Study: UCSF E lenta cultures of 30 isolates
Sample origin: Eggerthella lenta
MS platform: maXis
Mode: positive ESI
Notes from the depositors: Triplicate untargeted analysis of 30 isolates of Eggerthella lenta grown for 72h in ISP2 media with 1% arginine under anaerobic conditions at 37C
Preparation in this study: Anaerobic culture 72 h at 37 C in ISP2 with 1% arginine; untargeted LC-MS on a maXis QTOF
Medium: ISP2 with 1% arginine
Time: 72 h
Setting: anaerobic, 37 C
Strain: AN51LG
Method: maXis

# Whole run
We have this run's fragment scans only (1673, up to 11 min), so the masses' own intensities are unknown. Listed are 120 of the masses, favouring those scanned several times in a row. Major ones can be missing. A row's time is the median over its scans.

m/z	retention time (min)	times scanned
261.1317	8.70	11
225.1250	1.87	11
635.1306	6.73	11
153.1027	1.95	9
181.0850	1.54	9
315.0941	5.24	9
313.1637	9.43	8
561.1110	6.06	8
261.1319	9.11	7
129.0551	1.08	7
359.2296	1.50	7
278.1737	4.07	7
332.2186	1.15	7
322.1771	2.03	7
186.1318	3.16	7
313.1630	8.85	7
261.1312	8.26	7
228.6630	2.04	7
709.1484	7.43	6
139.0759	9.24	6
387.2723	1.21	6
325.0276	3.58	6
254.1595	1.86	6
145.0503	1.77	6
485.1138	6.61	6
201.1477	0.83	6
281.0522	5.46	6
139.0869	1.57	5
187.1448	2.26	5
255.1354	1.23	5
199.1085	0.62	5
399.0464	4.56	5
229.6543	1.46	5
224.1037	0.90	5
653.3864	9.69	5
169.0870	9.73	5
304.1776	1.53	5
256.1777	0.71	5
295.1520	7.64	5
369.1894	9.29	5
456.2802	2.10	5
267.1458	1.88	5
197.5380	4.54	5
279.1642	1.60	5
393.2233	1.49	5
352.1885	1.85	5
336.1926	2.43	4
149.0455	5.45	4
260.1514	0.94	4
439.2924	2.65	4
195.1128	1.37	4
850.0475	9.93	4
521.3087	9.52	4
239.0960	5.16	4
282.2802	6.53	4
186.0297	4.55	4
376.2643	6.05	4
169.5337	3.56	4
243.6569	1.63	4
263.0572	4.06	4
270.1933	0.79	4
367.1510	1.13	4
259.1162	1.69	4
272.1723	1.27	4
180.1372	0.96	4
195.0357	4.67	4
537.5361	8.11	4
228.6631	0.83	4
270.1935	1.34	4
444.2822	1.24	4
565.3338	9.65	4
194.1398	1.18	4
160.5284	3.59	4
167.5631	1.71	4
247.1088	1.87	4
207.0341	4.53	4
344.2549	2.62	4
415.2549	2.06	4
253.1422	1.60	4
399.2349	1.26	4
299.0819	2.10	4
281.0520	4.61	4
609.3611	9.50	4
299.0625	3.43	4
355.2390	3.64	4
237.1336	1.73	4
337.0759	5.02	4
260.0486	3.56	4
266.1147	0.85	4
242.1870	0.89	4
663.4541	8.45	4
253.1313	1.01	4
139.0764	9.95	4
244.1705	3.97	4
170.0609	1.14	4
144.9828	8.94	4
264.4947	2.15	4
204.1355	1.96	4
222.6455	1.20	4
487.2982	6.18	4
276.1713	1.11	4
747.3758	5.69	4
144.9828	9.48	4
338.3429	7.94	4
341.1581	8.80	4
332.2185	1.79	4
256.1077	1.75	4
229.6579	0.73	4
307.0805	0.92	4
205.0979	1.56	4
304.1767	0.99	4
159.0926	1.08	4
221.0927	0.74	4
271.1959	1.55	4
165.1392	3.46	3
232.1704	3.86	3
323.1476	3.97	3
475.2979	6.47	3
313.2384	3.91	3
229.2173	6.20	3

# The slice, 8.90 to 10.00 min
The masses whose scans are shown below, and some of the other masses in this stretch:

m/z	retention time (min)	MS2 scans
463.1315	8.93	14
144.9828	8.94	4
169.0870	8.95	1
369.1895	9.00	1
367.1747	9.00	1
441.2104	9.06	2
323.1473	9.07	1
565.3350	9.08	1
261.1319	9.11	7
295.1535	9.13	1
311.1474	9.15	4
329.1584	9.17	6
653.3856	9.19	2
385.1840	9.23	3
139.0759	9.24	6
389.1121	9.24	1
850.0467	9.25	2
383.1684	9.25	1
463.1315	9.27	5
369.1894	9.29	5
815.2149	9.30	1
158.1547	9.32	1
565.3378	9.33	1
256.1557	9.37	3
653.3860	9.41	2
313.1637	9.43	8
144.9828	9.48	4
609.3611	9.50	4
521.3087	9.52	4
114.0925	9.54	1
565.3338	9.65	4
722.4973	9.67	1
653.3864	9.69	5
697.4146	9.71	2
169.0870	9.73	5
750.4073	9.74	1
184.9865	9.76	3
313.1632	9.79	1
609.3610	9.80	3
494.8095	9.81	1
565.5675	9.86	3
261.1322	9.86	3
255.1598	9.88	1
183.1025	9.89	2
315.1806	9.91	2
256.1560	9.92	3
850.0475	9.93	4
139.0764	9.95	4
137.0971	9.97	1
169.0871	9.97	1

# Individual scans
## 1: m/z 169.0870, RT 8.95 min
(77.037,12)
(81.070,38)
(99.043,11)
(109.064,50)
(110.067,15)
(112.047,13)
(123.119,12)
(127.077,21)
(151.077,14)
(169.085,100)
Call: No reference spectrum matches. No confident formula. Precursor loses H2O to 151.077, C2H2O to 127.077. Low-mass fragments fit 127.077 C7H11O2+, 81.070 C6H9+.

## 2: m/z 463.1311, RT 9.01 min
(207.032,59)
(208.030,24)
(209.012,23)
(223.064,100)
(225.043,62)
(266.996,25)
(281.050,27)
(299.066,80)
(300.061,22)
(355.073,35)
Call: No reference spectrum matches. No confident formula.

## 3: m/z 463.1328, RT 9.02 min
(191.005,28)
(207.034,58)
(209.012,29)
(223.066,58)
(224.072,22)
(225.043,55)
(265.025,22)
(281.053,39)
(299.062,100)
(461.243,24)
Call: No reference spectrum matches. No confident formula.

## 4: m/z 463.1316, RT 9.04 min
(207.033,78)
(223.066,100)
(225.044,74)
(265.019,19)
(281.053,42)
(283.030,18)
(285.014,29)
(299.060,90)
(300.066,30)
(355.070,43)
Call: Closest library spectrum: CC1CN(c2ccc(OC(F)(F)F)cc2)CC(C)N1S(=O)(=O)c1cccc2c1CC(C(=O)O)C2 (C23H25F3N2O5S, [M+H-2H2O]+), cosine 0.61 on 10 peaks; too weak to name it. No confident formula.

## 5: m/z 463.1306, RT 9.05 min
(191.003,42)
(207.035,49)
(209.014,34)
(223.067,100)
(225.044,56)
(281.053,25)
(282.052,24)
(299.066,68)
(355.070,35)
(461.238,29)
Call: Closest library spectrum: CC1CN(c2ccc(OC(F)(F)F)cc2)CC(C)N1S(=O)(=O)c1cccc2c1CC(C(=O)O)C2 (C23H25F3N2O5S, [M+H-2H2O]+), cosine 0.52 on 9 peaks; too weak to name it. No confident formula.

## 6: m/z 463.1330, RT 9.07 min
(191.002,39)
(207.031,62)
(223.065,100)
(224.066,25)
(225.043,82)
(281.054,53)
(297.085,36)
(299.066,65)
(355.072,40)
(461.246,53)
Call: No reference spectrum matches. No confident formula.

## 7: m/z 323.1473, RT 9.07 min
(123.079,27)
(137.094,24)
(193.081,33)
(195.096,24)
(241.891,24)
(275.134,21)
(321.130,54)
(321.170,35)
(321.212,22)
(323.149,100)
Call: Ion formula probably C16H20N4NaO2+. A better scan would help confirm this.

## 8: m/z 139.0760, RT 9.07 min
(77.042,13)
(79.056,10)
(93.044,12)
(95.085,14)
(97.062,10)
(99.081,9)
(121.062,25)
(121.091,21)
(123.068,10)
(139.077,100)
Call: Likely formula C8H10O2 ([M+H]+, ion C8H11O2+).

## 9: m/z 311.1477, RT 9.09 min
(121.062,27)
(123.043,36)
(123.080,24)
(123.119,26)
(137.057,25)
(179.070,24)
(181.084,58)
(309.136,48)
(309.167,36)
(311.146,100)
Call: Ion formula probably C14H24NaO6+. A better scan would help confirm this.

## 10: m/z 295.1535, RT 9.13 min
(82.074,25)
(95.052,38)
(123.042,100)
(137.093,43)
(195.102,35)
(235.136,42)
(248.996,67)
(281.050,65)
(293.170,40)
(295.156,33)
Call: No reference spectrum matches. No confident formula.

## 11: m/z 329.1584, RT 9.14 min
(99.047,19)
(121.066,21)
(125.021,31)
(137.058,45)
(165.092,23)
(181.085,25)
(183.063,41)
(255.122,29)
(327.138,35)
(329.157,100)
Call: Ion formula probably C14H26NaO7+. Another ion of the same compound would help confirm this.

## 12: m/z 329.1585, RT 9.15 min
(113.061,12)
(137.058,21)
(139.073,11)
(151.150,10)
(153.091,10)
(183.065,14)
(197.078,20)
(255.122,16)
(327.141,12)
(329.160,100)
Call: Ion formula probably C14H26NaO7+. Another ion of the same compound would help confirm this. Estimated probability 0.76.
Peak assignments: 329.160: precursor; 255.122: C11H20NaO5+ (C3H6O2 lost); 183.065: C7H12NaO4+; 153.091: C9H13O2+; 139.073: C6H12NaO2+; 137.058: C6H10NaO2+; 113.061: C6H9O2+

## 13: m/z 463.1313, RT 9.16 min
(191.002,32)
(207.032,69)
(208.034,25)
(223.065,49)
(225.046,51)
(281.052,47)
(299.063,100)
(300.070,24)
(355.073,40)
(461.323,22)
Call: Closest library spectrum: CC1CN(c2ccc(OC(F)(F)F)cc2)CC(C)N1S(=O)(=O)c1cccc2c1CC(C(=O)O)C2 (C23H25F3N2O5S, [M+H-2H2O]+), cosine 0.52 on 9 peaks; too weak to name it. No confident formula.

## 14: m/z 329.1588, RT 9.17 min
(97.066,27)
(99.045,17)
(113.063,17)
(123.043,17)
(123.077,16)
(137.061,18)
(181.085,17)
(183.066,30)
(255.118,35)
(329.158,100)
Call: Ion formula probably C14H26NaO7+. Another ion of the same compound would help confirm this.

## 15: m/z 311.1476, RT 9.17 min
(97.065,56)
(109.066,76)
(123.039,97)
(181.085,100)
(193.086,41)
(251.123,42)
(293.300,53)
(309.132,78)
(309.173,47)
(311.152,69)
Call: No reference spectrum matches. No confident formula. Low-mass fragments fit 109.066 C7H9O+.

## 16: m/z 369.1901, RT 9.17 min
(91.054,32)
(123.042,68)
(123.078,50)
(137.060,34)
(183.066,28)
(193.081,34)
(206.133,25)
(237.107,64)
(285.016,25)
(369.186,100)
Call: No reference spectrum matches. No confident formula. Low-mass fragments fit 91.054 C7H7+. Often a marker: 91.054 (benzyl or tropylium); isomers are possible.

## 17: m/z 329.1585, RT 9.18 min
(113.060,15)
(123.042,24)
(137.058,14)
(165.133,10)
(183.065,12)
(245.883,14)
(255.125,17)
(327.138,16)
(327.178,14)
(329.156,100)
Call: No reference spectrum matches. No confident formula.

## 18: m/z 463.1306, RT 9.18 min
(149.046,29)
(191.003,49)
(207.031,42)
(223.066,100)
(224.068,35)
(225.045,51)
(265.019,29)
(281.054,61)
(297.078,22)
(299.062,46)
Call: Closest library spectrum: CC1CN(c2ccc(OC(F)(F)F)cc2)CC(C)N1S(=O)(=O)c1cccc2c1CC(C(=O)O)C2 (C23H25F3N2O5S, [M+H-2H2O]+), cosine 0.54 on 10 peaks; too weak to name it. No confident formula.

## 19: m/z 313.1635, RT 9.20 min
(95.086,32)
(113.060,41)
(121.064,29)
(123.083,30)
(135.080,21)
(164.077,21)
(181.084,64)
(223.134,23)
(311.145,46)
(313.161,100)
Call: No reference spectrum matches. No confident formula. Low-mass fragments fit 95.086 C7H11+.

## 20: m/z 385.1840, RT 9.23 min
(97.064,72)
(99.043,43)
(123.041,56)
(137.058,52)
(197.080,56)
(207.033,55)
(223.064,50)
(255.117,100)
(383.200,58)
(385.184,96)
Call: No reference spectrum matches. No confident formula.

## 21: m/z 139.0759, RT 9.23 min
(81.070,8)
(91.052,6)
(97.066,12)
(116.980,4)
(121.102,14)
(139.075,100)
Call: Likely formula C8H10O2 ([M+H]+, ion C8H11O2+).

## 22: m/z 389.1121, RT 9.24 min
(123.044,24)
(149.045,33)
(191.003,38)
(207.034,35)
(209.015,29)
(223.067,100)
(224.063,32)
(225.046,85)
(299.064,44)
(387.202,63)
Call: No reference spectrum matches. No confident formula.

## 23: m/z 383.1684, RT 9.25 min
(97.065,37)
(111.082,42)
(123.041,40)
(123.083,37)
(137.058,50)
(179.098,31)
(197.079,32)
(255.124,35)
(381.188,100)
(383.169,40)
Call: Ion formula probably C19H27O8+. This spectrum alone may not be enough to confirm it. Some main peaks are unassigned, so the spectrum may be mixed.

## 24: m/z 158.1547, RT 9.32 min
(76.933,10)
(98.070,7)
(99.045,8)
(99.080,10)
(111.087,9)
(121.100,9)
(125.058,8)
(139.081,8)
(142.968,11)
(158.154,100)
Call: Ion formula probably C9H20NO+.

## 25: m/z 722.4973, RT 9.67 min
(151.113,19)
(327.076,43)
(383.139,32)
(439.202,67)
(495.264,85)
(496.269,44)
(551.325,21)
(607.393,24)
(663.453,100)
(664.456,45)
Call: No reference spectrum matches. No confident formula. Low-mass fragments fit 151.113 C10H15O+.

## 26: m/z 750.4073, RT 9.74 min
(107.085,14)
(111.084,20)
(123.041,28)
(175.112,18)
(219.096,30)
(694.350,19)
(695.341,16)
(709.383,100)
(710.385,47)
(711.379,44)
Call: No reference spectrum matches. No confident formula.

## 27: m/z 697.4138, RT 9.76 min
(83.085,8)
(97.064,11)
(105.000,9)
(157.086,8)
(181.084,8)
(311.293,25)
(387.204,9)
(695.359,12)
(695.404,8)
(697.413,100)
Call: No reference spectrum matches. No confident formula.

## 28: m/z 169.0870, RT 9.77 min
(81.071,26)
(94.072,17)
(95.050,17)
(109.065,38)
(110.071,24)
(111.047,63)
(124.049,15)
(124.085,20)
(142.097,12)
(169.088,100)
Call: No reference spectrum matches. No confident formula. Precursor loses C2H4O2 to 109.065. Low-mass fragments fit 95.050 C6H7O+, 81.071 C6H9+.

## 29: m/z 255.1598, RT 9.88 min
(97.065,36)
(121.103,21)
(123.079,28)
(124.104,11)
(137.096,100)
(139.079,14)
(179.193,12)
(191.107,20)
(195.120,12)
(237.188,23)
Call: The ion is C14H23O4+. Estimated probability 0.93.
Peak assignments: 191.107: C12H15O2+; 137.096: C9H13O+; 97.065: C6H9O+

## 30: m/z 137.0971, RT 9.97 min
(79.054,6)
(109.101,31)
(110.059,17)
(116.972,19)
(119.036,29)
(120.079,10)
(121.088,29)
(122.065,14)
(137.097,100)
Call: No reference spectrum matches. No confident formula. Precursor loses CO to 109.101. Low-mass fragments fit 109.101 C8H13+, 79.054 C6H7+.

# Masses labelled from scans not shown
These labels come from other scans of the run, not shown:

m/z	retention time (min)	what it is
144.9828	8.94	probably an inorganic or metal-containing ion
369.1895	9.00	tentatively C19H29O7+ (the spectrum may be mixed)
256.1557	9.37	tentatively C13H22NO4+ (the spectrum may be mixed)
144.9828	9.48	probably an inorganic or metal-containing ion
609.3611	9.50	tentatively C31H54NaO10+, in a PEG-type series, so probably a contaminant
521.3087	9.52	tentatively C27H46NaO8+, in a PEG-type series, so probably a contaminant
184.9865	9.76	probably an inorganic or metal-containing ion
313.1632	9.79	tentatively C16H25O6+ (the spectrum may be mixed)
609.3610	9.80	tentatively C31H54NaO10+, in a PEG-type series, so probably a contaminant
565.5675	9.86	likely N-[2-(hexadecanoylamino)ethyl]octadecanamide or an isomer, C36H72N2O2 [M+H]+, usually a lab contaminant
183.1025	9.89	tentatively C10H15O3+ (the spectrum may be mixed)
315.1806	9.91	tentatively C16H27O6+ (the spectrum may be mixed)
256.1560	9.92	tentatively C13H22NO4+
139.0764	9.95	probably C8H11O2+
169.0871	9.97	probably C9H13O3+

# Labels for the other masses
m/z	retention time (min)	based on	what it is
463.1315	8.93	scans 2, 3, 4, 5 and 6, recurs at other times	no label (perhaps background, or a peak's tail)
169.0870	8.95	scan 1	no label
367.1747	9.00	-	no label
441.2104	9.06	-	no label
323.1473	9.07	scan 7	tentatively C16H20N4NaO2+
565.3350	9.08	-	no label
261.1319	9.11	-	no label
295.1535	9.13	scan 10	no label
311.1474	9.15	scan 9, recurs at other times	tentatively C14H24NaO6+ (perhaps background, or a peak's tail)
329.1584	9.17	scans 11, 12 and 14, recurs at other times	tentatively C14H26NaO7+ (perhaps background, or a peak's tail)
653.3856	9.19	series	probably an ethoxylated polymer, in a series 44.026 Da apart in neutral mass
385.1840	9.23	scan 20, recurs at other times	no label (perhaps background, or a peak's tail)
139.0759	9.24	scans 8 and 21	probably C8H10O2 [M+H]+
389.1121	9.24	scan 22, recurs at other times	no label (perhaps background, or a peak's tail)
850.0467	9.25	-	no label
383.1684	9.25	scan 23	tentatively C19H27O8+ (the spectrum may be mixed)
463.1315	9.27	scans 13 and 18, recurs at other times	no label (perhaps background, or a peak's tail)
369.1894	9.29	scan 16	no label
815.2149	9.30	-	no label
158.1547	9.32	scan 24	tentatively C9H20NO+
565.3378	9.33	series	probably an ethoxylated polymer, in a series 44.026 Da apart in neutral mass
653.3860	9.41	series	probably an ethoxylated polymer, in a series 44.026 Da apart in neutral mass
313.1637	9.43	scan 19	no label
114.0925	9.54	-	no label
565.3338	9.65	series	probably an ethoxylated polymer, in a series 44.026 Da apart in neutral mass
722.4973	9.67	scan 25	no label
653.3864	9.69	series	probably an ethoxylated polymer, in a series 44.026 Da apart in neutral mass
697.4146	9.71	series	probably an ethoxylated polymer, in a series 44.026 Da apart in neutral mass
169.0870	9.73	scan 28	no label
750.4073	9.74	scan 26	no label
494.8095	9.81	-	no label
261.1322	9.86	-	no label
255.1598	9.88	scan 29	C14H23O4+
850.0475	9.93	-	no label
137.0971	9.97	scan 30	no label